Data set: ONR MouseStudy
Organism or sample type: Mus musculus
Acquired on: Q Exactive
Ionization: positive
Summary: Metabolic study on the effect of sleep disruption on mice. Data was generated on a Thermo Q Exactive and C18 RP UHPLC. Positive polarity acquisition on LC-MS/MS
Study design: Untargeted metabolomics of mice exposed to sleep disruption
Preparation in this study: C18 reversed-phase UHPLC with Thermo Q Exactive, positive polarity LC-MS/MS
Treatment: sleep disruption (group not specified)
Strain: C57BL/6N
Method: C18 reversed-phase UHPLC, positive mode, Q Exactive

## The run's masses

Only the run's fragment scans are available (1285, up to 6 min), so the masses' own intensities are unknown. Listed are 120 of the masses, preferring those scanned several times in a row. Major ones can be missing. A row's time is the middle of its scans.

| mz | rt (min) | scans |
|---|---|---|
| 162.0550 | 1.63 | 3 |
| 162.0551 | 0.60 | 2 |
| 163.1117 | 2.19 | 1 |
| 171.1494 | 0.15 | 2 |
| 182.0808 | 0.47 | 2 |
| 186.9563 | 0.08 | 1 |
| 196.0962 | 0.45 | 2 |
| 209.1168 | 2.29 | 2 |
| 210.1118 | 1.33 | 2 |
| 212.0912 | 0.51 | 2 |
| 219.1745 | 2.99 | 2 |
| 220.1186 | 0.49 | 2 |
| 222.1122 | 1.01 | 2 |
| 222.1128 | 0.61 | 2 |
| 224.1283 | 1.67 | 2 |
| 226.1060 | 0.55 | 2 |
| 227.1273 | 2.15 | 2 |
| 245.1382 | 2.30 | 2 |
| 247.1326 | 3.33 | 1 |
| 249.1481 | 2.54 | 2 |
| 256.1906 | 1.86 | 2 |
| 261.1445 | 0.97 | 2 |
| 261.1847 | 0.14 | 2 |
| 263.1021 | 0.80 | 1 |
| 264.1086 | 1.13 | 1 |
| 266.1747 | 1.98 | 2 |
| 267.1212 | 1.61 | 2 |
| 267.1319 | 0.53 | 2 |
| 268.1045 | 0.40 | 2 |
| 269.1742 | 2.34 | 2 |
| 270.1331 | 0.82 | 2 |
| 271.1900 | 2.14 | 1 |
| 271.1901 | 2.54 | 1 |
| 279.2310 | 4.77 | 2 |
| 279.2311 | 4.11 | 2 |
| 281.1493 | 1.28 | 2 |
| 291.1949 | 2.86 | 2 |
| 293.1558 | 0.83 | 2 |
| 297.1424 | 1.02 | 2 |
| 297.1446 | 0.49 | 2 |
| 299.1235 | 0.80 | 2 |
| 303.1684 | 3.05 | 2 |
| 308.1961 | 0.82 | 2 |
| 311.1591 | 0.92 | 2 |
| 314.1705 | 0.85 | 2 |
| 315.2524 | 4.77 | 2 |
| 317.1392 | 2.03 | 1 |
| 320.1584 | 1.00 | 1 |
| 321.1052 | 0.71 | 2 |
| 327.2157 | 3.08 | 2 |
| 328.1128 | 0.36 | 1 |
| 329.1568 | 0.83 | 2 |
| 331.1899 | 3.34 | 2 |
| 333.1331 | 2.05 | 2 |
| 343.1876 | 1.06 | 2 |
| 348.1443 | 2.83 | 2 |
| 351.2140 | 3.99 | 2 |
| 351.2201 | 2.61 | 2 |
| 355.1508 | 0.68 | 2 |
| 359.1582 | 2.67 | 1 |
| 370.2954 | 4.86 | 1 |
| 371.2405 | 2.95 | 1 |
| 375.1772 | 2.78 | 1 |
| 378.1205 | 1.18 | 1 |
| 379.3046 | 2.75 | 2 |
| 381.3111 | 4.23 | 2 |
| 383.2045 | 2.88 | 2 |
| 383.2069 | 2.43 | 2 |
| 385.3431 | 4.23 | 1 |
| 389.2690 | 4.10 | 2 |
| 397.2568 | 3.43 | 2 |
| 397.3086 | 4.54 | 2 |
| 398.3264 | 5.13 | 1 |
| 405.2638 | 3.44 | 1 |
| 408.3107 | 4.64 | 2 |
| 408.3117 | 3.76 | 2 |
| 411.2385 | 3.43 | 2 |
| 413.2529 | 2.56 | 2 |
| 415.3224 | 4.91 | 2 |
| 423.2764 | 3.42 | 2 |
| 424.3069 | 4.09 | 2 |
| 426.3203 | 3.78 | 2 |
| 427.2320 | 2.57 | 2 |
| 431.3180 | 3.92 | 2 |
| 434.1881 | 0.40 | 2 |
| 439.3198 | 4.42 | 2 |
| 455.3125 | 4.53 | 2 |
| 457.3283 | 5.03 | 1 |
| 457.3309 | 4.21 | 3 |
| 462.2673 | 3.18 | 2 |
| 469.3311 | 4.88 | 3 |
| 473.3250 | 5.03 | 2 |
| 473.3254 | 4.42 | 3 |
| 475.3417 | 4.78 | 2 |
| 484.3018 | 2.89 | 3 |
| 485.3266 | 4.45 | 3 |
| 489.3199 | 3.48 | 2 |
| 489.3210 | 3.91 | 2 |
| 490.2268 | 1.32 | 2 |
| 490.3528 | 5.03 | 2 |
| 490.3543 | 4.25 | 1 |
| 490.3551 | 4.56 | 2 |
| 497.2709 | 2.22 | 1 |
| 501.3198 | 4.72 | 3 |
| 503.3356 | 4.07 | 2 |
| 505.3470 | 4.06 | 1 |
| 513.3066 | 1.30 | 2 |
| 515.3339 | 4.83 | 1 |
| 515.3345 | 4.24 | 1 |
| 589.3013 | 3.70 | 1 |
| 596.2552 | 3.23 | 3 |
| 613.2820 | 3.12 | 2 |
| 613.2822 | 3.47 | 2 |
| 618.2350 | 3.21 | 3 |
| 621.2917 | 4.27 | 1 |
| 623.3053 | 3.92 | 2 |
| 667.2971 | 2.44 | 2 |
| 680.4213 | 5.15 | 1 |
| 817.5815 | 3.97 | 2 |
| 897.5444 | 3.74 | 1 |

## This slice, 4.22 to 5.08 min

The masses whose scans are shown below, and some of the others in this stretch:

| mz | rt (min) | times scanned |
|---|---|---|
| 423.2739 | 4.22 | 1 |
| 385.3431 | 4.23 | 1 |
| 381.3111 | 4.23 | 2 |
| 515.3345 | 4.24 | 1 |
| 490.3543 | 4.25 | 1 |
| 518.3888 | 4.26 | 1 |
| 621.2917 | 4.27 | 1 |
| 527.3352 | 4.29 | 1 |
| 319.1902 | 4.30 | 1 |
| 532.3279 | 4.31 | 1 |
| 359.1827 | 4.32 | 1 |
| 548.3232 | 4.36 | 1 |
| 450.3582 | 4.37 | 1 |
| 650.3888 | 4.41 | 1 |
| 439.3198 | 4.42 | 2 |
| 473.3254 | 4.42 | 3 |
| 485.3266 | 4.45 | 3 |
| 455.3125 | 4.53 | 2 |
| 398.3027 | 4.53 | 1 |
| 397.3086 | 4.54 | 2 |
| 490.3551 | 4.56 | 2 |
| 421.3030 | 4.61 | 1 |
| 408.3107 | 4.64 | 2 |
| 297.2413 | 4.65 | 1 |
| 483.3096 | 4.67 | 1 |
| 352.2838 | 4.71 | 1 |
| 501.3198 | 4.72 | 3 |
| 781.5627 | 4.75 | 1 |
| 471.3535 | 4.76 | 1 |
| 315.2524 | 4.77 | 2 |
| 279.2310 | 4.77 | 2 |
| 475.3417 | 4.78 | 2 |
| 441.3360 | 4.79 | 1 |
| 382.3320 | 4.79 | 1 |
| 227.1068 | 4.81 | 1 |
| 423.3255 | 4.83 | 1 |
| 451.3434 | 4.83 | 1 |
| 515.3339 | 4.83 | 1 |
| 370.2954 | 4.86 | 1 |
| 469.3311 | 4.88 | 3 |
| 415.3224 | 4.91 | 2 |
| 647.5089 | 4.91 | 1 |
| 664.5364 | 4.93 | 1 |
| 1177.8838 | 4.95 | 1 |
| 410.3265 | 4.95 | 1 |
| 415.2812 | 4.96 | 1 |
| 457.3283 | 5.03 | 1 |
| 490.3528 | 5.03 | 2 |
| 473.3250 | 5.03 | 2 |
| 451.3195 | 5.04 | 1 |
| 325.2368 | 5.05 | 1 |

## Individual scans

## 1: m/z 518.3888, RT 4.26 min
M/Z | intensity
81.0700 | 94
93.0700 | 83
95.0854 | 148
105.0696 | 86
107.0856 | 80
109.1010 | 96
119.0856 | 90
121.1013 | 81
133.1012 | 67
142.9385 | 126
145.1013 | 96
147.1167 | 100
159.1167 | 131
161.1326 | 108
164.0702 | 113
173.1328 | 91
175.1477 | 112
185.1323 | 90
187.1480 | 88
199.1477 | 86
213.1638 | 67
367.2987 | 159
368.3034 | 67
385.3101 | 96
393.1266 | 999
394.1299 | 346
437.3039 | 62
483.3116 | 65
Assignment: Fragments with one fitting formula: 173.1328 C13H17+, 161.1326 C12H17+, 159.1167 C12H15+, 147.1167 C11H15+, 145.1013 C11H13+, 119.0856 C9H11+, 109.1010 C8H13+, 107.0856 C8H11+, 105.0696 C8H9+, 95.0854 C7H11+, 93.0700 C7H9+, 81.0700 C6H9+.

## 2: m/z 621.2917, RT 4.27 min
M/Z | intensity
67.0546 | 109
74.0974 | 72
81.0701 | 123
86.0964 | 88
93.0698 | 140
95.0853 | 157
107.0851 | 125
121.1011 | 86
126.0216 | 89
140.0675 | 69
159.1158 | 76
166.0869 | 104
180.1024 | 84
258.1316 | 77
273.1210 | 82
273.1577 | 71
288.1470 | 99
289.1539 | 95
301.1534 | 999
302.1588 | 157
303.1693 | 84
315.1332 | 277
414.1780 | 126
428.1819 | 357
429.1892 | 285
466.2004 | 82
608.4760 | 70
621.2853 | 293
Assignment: Ion formula probably C33H41N4O8+.
Assigned peaks: 67.0546 C5H7+ | 74.0974 C4H12N+ | 81.0701 C6H9+ | 86.0964 C5H12N+ | 93.0698 C7H9+ | 95.0853 C7H11+ | 107.0851 C8H11+ | 159.1158 C12H15+ | 166.0869 C9H12NO2+ | 180.1024 C10H14NO2+ | 289.1539 C16H21N2O3+ | 301.1534 C17H21N2O3+ | 303.1693 C17H23N2O3+ | 315.1332 C17H19N2O4+ | 414.1780 C22H26N2O6+• | 428.1819 C22H26N3O6+ (loss of C11H15NO2) | 429.1892 C24H29O7+ (loss of C9H12N4O) | 621.2853 precursor

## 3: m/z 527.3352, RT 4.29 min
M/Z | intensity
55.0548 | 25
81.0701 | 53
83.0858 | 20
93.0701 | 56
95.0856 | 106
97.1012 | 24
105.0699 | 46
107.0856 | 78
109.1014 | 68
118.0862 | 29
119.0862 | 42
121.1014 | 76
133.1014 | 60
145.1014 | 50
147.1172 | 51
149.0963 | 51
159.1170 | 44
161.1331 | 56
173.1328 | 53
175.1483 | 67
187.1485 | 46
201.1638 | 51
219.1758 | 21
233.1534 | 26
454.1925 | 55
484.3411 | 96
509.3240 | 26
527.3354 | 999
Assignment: C30H48NaO6+; most likely C30H48O6 as [M+Na]+. No structure assigned.
Assigned peaks: 55.0548 C4H7+ | 81.0701 C6H9+ | 83.0858 C6H11+ | 93.0701 C7H9+ | 95.0856 C7H11+ | 97.1012 C7H13+ | 105.0699 C8H9+ | 107.0856 C8H11+ | 109.1014 C8H13+ | 119.0862 C9H11+ | 145.1014 C11H13+ | 147.1172 C11H15+ | 149.0963 C10H13O+ | 159.1170 C12H15+ | 161.1331 C12H17+ | 173.1328 C13H17+ | 175.1483 C13H19+ | 187.1485 C14H19+ | 201.1638 C15H21+ | 219.1758 C15H23O+ | 233.1534 C15H21O2+ | 509.3240 C30H46NaO5+ (loss of H2O) | 527.3354 precursor

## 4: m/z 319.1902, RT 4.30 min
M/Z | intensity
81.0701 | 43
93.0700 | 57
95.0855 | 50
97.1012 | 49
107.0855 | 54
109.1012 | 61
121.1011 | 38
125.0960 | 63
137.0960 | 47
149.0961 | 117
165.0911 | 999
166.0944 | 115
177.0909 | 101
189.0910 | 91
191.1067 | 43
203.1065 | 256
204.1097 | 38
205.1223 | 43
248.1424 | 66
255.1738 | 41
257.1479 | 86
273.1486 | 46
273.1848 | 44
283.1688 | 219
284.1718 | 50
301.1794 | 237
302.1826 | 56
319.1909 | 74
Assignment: The ion is C19H27O4+.
Assigned peaks: 81.0701 C6H9+ | 93.0700 C7H9+ | 95.0855 C7H11+ | 97.1012 C7H13+ | 107.0855 C8H11+ | 109.1012 C8H13+ | 125.0960 C8H13O+ (loss of C11H14O3) | 137.0960 C9H13O+ (loss of C10H14O3) | 149.0961 C10H13O+ (loss of C9H14O3) | 165.0911 C10H13O2+ (loss of C9H14O2) | 177.0909 C11H13O2+ (loss of C8H14O2) | 189.0910 C12H13O2+ (loss of C7H14O2) | 191.1067 C12H15O2+ (loss of C7H12O2) | 203.1065 C13H15O2+ (loss of C6H12O2) | 205.1223 C13H17O2+ (loss of C6H10O2) | 255.1738 C18H23O+ (loss of CH2O2 + H2O) | 273.1486 C17H21O3+ (loss of C2H6O) | 273.1848 C18H25O2+ (loss of CH2O2) | 283.1688 C19H23O2+ (loss of 2 H2O) | 301.1794 C19H25O3+ (loss of H2O) | 319.1909 precursor

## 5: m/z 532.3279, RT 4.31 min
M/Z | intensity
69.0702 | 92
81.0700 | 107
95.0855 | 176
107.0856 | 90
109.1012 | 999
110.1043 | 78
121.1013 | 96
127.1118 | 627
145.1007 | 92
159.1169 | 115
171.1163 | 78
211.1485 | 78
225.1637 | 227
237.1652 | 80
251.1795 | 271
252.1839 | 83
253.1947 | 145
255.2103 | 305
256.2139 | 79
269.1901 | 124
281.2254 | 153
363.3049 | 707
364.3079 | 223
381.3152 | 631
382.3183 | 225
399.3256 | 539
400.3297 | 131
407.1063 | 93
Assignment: Ion formula probably C27H50NO7S+.
Assigned peaks: 69.0702 C5H9+ | 81.0700 C6H9+ | 95.0855 C7H11+ | 107.0856 C8H11+ | 109.1012 C8H13+ | 127.1118 C8H15O+ | 145.1007 C11H13+ | 159.1169 C12H15+ | 171.1163 C13H15+ | 211.1485 C16H19+ | 225.1637 C17H21+ | 237.1652 C18H21+ | 251.1795 C19H23+ | 253.1947 C19H25+ | 255.2103 C19H27+ | 269.1901 C19H25O+ | 281.2254 C21H29+

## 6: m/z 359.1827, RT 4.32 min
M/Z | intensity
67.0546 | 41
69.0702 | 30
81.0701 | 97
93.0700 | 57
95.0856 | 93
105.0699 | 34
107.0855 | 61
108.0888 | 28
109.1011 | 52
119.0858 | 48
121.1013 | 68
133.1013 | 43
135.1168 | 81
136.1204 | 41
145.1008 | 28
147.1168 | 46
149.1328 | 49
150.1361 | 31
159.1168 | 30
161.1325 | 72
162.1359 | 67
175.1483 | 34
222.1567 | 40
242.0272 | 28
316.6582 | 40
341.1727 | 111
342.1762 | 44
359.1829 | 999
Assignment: C19H28NaO5+; most likely C19H28O5 as [M+Na]+. No structure assigned.
Assigned peaks: 67.0546 C5H7+ | 69.0702 C5H9+ | 81.0701 C6H9+ | 93.0700 C7H9+ | 95.0856 C7H11+ | 105.0699 C8H9+ | 107.0855 C8H11+ | 109.1011 C8H13+ | 119.0858 C9H11+ | 135.1168 C10H15+ | 145.1008 C11H13+ | 147.1168 C11H15+ | 149.1328 C11H17+ | 159.1168 C12H15+ | 161.1325 C12H17+ (loss of C7H11NaO5) | 175.1483 C13H19+ (loss of C6H9NaO5) | 341.1727 C19H26NaO4+ (loss of H2O) | 359.1829 precursor

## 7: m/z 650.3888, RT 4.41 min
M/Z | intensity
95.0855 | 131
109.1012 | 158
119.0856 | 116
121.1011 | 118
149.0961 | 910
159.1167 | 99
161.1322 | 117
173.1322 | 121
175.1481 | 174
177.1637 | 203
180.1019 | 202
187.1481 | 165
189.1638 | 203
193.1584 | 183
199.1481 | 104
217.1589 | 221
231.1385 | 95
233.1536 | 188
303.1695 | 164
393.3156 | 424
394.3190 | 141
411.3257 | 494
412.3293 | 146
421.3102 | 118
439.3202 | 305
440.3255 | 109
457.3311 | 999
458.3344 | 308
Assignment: The ion is C35H56NO10+.
Assigned peaks: 95.0855 C7H11+ | 109.1012 C8H13+ | 119.0856 C9H11+ | 149.0961 C10H13O+ | 159.1167 C12H15+ | 161.1322 C12H17+ | 173.1322 C13H17+ | 175.1481 C13H19+ | 177.1637 C13H21+ | 180.1019 C10H14NO2+ | 187.1481 C14H19+ | 189.1638 C14H21+ | 193.1584 C13H21O+ | 199.1481 C15H19+ | 217.1589 C15H21O+ | 231.1385 C15H19O2+ | 233.1536 C15H21O2+ | 393.3156 C28H41O+ | 411.3257 C28H43O2+ | 421.3102 C29H41O2+ | 439.3202 C29H43O3+ | 457.3311 C29H45O4+ (loss of C6H11NO6)

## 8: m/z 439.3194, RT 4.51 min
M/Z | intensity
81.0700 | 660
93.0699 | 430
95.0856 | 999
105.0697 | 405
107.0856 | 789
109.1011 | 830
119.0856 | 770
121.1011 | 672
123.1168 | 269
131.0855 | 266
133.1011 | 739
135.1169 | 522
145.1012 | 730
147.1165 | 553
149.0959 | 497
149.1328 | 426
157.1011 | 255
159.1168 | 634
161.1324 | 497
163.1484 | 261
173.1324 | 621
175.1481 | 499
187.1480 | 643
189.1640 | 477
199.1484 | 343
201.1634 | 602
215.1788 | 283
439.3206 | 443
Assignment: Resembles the [M+H-H2O]+ spectrum of enoxolone (CC1(C(=O)O)CCC2(C)CCC3(C)C(=CC(=O)C4C5(C)CCC(O)C(C)(C)C5CCC43C)C2C1, m/z 453.3363); the precursor differs by -CH2. That gives C29H43O3+. Treat the relationship as a lead only.
Assigned peaks: 81.0700 C6H9+ | 93.0699 C7H9+ | 95.0856 C7H11+ | 105.0697 C8H9+ | 107.0856 C8H11+ | 109.1011 C8H13+ | 119.0856 C9H11+ | 123.1168 C9H15+ | 131.0855 C10H11+ | 135.1169 C10H15+ | 145.1012 C11H13+ | 147.1165 C11H15+ | 149.0959 C10H13O+ | 149.1328 C11H17+ | 157.1011 C12H13+ | 159.1168 C12H15+ | 161.1324 C12H17+ | 163.1484 C12H19+ | 173.1324 C13H17+ | 175.1481 C13H19+ | 187.1480 C14H19+ | 189.1640 C14H21+ | 199.1484 C15H19+ | 201.1634 C15H21+ | 439.3206 precursor

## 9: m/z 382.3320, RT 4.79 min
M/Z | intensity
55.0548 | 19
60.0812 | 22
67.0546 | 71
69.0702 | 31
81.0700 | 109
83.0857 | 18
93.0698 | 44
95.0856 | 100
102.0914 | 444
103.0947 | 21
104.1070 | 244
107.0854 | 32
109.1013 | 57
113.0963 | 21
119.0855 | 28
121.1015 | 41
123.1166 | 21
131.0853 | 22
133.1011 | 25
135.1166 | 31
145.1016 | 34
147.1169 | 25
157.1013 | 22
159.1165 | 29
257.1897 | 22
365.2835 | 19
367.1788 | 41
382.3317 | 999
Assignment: The ion is C23H44NO3+. Likely class: Fatty Acyls.
Assigned peaks: 55.0548 C4H7+ | 60.0812 C3H10N+ | 67.0546 C5H7+ | 69.0702 C5H9+ | 81.0700 C6H9+ | 83.0857 C6H11+ | 93.0698 C7H9+ | 95.0856 C7H11+ | 102.0914 C5H12NO+ | 104.1070 C5H14NO+ | 107.0854 C8H11+ | 109.1013 C8H13+ | 113.0963 C7H13O+ | 119.0855 C9H11+ | 123.1166 C9H15+ | 131.0853 C10H11+ | 135.1166 C10H15+ | 145.1016 C11H13+ | 147.1169 C11H15+ | 157.1013 C12H13+ | 159.1165 C12H15+ | 382.3317 precursor

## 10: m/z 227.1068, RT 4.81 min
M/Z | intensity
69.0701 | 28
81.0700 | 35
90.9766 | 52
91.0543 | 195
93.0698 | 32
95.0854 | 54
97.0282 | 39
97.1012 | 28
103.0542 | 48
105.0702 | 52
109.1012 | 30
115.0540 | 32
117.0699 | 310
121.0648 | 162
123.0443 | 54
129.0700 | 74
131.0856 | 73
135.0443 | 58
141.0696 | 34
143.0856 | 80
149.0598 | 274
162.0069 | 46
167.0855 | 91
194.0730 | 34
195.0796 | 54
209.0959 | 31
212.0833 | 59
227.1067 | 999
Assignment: The ion is C15H15O2+.
Assigned peaks: 69.0701 C5H9+ (loss of C10H6O2) | 81.0700 C6H9+ (loss of C9H6O2) | 91.0543 C7H7+ (loss of C8H8O2) | 93.0698 C7H9+ (loss of C8H6O2) | 95.0854 C7H11+ (loss of C8H4O2) | 97.0282 C5H5O2+ (loss of C10H10) | 103.0542 C8H7+ (loss of C7H8O2) | 105.0702 C8H9+ (loss of C7H6O2) | 115.0540 C9H7+ (loss of C6H8O2) | 117.0699 C9H9+ (loss of C6H6O2) | 121.0648 C8H9O+ (loss of C7H6O) | 123.0443 C7H7O2+ (loss of C8H8) | 129.0700 C10H9+ (loss of C5H6O2) | 131.0856 C10H11+ (loss of C5H4O2) | 135.0443 C8H7O2+ (loss of C7H8) | 141.0696 C11H9+ (loss of C4H6O2) | 143.0856 C11H11+ (loss of C4H4O2) | 149.0598 C9H9O2+ (loss of C6H6) | 167.0855 C13H11+ (loss of C2H4O2) | 194.0730 C14H10O+• | 195.0796 C14H11O+ (loss of CH4O) | 209.0959 C15H13O+ (loss of H2O) | 212.0833 C14H12O2+• | 227.1067 precursor

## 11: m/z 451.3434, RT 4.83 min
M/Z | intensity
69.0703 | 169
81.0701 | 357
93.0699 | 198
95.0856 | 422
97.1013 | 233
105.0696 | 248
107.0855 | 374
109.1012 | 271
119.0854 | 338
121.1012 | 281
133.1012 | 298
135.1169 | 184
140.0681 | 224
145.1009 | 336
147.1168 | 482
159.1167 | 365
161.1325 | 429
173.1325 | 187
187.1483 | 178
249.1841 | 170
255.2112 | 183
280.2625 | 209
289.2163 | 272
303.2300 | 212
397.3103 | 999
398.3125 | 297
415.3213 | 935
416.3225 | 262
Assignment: [M+H]+ of C27H46O5. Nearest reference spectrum trihydroxycholestanoic acid, C(C)(CCCC(C)C1CCC2C3C(O)CC4CC(O)CCC4(C)C3CC(O)C12C)C(=O)O; the fit is partial, so an isomer is as likely. Compound class: Steroids and steroid derivatives.
Assigned peaks: 81.0701 C6H9+ | 93.0699 C7H9+ | 95.0856 C7H11+ | 97.1013 C7H13+ | 105.0696 C8H9+ | 107.0855 C8H11+ | 109.1012 C8H13+ | 119.0854 C9H11+ | 135.1169 C10H15+ | 145.1009 C11H13+ | 147.1168 C11H15+ | 159.1167 C12H15+ | 161.1325 C12H17+ | 173.1325 C13H17+ | 187.1483 C14H19+ | 289.2163 C19H29O2+ (loss of C8H18O3) | 303.2300 C20H31O2+ (loss of C7H16O3) | 397.3103 C27H41O2+ (loss of 3 H2O) | 415.3213 C27H43O3+ (loss of 2 H2O)

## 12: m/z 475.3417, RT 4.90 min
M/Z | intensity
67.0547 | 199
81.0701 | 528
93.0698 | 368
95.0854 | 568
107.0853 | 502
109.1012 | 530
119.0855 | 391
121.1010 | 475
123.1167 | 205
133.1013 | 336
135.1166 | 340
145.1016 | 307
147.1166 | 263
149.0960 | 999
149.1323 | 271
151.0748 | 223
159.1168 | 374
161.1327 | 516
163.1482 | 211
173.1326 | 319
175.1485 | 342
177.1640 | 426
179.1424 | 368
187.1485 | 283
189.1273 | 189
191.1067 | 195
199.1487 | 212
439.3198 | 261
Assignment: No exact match. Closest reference: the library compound, CC(C(O)C=CC(C)(C)O)C1CCC2(C)C3C(=O)C=C4C(CCC(O)C4(C)C)C3(C)CCC12C ([M+H]+ 473.3625), shifted by +1.9793 (+O -CH2). Formula C29H46O5, [M+H]+. The scaffold is a hypothesis.
Assigned peaks: 67.0547 C5H7+ | 81.0701 C6H9+ | 93.0698 C7H9+ | 95.0854 C7H11+ | 107.0853 C8H11+ | 109.1012 C8H13+ | 119.0855 C9H11+ | 123.1167 C9H15+ | 135.1166 C10H15+ | 145.1016 C11H13+ | 147.1166 C11H15+ | 149.0960 C10H13O+ | 149.1323 C11H17+ | 151.0748 C9H11O2+ | 159.1168 C12H15+ | 161.1327 C12H17+ | 163.1482 C12H19+ | 173.1326 C13H17+ | 175.1485 C13H19+ | 187.1485 C14H19+ | 189.1273 C13H17O+ | 191.1067 C12H15O2+ | 199.1487 C15H19+

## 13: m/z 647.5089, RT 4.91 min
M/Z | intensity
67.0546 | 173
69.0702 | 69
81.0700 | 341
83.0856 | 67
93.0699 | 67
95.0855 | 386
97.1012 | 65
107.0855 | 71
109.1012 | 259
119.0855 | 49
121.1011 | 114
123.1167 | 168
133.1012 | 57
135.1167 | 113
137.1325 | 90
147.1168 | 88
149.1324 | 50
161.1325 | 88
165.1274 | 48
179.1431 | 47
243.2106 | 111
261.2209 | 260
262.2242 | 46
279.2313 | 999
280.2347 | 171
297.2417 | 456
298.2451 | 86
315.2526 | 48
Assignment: The ion is C36H71O9+. This ion alone may not settle the call.
Assigned peaks: 67.0546 C5H7+ | 69.0702 C5H9+ | 81.0700 C6H9+ | 83.0856 C6H11+ | 93.0699 C7H9+ | 95.0855 C7H11+ | 97.1012 C7H13+ | 107.0855 C8H11+ | 109.1012 C8H13+ | 119.0855 C9H11+ | 123.1167 C9H15+ | 135.1167 C10H15+ | 137.1325 C10H17+ | 147.1168 C11H15+ | 149.1324 C11H17+ | 161.1325 C12H17+ | 165.1274 C11H17O+ | 179.1431 C12H19O+ | 243.2106 C18H27+ | 261.2209 C18H29O+ | 279.2313 C18H31O2+ | 297.2417 C18H33O3+ | 315.2526 C18H35O4+

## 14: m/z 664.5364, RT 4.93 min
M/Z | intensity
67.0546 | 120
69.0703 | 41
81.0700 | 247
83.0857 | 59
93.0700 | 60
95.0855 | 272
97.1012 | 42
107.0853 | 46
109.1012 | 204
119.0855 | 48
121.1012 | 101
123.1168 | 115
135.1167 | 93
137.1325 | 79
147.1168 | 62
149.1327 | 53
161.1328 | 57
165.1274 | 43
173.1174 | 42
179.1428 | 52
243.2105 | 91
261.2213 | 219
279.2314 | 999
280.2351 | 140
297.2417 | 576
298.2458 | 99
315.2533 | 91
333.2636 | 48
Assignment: C36H74NO9+; most likely C36H70O9 as [M+NH4]+. No structure assigned. Likely class: Fatty Acyls.
Assigned peaks: 67.0546 C5H7+ | 69.0703 C5H9+ | 81.0700 C6H9+ | 83.0857 C6H11+ | 93.0700 C7H9+ | 95.0855 C7H11+ | 97.1012 C7H13+ | 107.0853 C8H11+ | 109.1012 C8H13+ | 119.0855 C9H11+ | 123.1168 C9H15+ | 135.1167 C10H15+ | 137.1325 C10H17+ | 147.1168 C11H15+ | 149.1327 C11H17+ | 161.1328 C12H17+ | 165.1274 C11H17O+ | 173.1174 C9H17O3+ | 179.1428 C12H19O+ | 243.2105 C18H27+ | 261.2213 C18H29O+ | 279.2314 C18H31O2+ | 297.2417 C18H33O3+ | 315.2533 C18H35O4+ | 333.2636 C18H37O5+

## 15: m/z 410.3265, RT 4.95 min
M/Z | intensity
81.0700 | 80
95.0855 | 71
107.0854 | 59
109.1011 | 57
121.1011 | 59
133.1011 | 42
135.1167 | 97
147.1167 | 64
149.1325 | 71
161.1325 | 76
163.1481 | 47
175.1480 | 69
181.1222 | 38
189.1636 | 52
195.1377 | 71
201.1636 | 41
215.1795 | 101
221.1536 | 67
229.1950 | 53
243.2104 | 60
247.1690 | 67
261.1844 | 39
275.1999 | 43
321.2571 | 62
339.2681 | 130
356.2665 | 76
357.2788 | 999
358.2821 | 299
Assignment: Putatively Deoxycholic acid (C24H40O4, [M+NH4]+): CC(CCC(=O)O)C1CCC2C3CCC4CC(O)CCC4(C)C3CC(O)C12C The isomer ChenoDeoxyCholic acid (CC(CCC(=O)O)C1CCC2C3C(O)CC4CC(O)CCC4(C)C3CCC12C) fits about as well. (Lipids and lipid-like molecules / Steroids and steroid derivatives).
Assigned peaks: 81.0700 C6H9+ | 95.0855 C7H11+ | 107.0854 C8H11+ | 109.1011 C8H13+ | 135.1167 C10H15+ | 147.1167 C11H15+ | 149.1325 C11H17+ | 161.1325 C12H17+ | 163.1481 C12H19+ | 175.1480 C13H19+ | 181.1222 C11H17O2+ | 189.1636 C14H21+ | 195.1377 C12H19O2+ | 201.1636 C15H21+ | 215.1795 C16H23+ | 221.1536 C14H21O2+ (loss of C10H23NO2) | 321.2571 C24H33+ | 339.2681 C24H35O+ | 357.2788 C24H37O2+ (loss of 2 H2O + NH3)

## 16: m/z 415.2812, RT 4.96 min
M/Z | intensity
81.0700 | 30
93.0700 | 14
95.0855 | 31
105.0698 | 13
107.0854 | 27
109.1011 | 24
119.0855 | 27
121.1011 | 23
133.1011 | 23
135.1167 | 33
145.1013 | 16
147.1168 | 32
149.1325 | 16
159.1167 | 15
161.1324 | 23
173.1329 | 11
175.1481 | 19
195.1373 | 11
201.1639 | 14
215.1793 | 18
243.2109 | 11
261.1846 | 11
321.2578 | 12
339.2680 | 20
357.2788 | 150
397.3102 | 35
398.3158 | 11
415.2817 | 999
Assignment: Comes out with scan 15, and together they fit one molecule, C24H40O4, as [M+NH4]+ there and [M+Na]+ here. So this ion is probably C24H40NaO4+.
Assigned peaks: 81.0700 C6H9+ | 93.0700 C7H9+ | 95.0855 C7H11+ | 105.0698 C8H9+ | 107.0854 C8H11+ | 109.1011 C8H13+ | 119.0855 C9H11+ | 135.1167 C10H15+ | 145.1013 C11H13+ | 147.1168 C11H15+ | 149.1325 C11H17+ | 159.1167 C12H15+ | 161.1324 C12H17+ | 173.1329 C13H17+ | 175.1481 C13H19+ | 195.1373 C12H19O2+ | 201.1639 C15H21+ | 215.1793 C16H23+ | 243.2109 C18H27+ (loss of C6H13NaO4) | 261.1846 C17H25O2+ (loss of C7H15NaO2) | 321.2578 C24H33+ | 357.2788 C24H37O2+ | 415.2817 precursor

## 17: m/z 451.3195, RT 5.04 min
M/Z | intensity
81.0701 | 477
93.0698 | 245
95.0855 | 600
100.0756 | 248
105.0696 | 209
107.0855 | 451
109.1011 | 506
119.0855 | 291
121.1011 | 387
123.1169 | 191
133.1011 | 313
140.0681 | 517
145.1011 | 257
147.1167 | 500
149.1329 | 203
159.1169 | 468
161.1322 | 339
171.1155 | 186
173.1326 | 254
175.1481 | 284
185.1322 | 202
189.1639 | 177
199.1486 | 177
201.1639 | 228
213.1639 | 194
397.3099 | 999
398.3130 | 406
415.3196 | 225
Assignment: The ion is C30H43O3+. This ion alone may not settle the call.
Assigned peaks: 81.0701 C6H9+ | 93.0698 C7H9+ | 95.0855 C7H11+ | 105.0696 C8H9+ | 107.0855 C8H11+ | 109.1011 C8H13+ | 119.0855 C9H11+ | 123.1169 C9H15+ | 145.1011 C11H13+ | 147.1167 C11H15+ | 149.1329 C11H17+ | 159.1169 C12H15+ | 161.1322 C12H17+ | 173.1326 C13H17+ | 175.1481 C13H19+ | 185.1322 C14H17+ | 189.1639 C14H21+ | 199.1486 C15H19+ | 201.1639 C15H21+ | 213.1639 C16H21+ | 397.3099 C27H41O2+ (loss of C3H2O)

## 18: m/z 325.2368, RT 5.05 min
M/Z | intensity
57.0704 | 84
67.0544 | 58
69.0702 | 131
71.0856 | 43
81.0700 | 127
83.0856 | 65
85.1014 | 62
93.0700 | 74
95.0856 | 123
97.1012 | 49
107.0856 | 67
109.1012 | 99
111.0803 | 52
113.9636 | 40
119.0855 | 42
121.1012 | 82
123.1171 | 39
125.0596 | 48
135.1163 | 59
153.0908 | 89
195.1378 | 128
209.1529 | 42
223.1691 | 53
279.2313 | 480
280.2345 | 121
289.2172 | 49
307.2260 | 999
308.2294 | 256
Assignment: C19H33O4+; most likely C19H32O4 as [M+H]+. No structure assigned.
Assigned peaks: 57.0704 C4H9+ | 67.0544 C5H7+ | 69.0702 C5H9+ | 71.0856 C5H11+ | 81.0700 C6H9+ | 83.0856 C6H11+ | 85.1014 C6H13+ | 93.0700 C7H9+ | 95.0856 C7H11+ | 97.1012 C7H13+ | 107.0856 C8H11+ | 109.1012 C8H13+ | 111.0803 C7H11O+ | 119.0855 C9H11+ | 125.0596 C7H9O2+ | 135.1163 C10H15+ (loss of C9H18O4) | 153.0908 C9H13O2+ (loss of C10H20O2) | 195.1378 C12H19O2+ (loss of C7H14O2) | 209.1529 C13H21O2+ (loss of C6H12O2) | 223.1691 C14H23O2+ (loss of C5H10O2) | 279.2313 C18H31O2+ (loss of CH2O2) | 289.2172 C19H29O2+ (loss of 2 H2O) | 307.2260 C19H31O3+ (loss of H2O)

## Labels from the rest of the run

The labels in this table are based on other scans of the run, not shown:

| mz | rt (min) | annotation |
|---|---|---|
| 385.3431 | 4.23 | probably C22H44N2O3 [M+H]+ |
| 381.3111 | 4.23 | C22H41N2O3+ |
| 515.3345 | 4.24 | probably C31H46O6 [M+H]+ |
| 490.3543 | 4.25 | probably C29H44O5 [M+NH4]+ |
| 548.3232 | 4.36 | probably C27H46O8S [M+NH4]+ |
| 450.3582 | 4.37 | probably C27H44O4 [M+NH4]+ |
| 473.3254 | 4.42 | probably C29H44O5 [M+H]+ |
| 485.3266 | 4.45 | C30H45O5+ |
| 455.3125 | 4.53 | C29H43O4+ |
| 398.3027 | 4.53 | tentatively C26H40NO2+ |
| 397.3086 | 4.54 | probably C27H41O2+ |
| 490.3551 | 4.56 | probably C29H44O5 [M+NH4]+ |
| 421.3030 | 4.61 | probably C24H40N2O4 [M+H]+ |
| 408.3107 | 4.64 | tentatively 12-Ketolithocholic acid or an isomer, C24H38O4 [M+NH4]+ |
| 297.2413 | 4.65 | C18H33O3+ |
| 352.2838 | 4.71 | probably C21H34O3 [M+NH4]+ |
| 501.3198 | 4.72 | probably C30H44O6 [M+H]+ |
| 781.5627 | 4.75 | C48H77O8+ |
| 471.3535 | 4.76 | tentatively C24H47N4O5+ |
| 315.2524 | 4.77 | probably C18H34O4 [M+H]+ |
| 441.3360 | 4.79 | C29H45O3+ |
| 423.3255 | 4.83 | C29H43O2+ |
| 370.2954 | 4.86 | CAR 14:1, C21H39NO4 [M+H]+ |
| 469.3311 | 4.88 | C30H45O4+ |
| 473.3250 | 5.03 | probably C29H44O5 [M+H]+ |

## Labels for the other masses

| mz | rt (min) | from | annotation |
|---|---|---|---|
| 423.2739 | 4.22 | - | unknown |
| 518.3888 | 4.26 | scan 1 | unknown |
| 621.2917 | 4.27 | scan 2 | tentatively C33H41N4O8+ |
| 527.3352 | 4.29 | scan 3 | probably C30H48O6 [M+Na]+ |
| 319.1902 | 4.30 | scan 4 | C19H27O4+ |
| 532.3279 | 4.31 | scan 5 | tentatively C27H50NO7S+ |
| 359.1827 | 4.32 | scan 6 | probably C19H28O5 [M+Na]+ |
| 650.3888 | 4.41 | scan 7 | C35H56NO10+ |
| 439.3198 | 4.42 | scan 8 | C29H43O3+ |
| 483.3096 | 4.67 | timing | probably [M+H-H2O]+ of the molecule that gives 501.3198 (C30H44O6) |
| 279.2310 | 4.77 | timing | probably [M+H-2H2O]+ of the molecule that gives 315.2524 (C18H34O4) |
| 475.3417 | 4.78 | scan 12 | probably C29H46O5 [M+H]+ |
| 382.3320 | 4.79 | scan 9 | C23H44NO3+ |
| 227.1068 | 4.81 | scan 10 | C15H15O2+ |
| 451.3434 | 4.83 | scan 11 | tentatively trihydroxycholestanoic acid or an isomer, C27H46O5 [M+H]+ |
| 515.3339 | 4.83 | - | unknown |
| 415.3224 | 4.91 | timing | probably [M+H-2H2O]+ of the molecule that gives 451.3434 (tentatively trihydroxycholestanoic acid or an isomer) |
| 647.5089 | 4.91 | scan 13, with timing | probably [M+H]+ of the molecule that gives 664.5364 (C36H70O9) |
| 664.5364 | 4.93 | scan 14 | probably C36H70O9 [M+NH4]+ |
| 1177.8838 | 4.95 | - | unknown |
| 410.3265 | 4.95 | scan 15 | putatively Deoxycholic acid or an isomer, C24H40O4 [M+NH4]+ |
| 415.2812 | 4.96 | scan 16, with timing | probably [M+Na]+ of the molecule that gives 410.3265 (putatively Deoxycholic acid or an isomer) |
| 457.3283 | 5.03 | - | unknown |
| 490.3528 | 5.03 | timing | probably [M+NH4]+ of the molecule that gives 473.3250 (C29H44O5) |
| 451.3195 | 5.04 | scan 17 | probably C30H43O3+ |
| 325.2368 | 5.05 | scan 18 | probably C19H32O4 [M+H]+ |

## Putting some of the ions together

- At 4.72 min, 2 masses probably come from one molecule, C30H44O6: 501.3198 [M+H]+ and 483.3096 [M+H-H2O]+.
- At 4.77 min, 2 masses probably come from one molecule, C18H34O4: 315.2524 [M+H]+ and 279.2310 [M+H-2H2O]+.
- At 4.83 min, 2 masses probably come from one molecule, tentatively trihydroxycholestanoic acid or an isomer (C27H46O5): 451.3434 [M+H]+ and 415.3224 [M+H-2H2O]+.
- At 4.93 min, 2 masses probably come from one molecule, C36H70O9: 664.5364 [M+NH4]+ and 647.5089 [M+H]+.
- At 4.95 min, 2 masses probably come from one molecule, putatively Deoxycholic acid or an isomer (C24H40O4): 410.3265 [M+NH4]+ and 415.2812 [M+Na]+.
- At 5.03 min, 2 masses probably come from one molecule, C29H44O5: 473.3250 [M+H]+ and 490.3528 [M+NH4]+.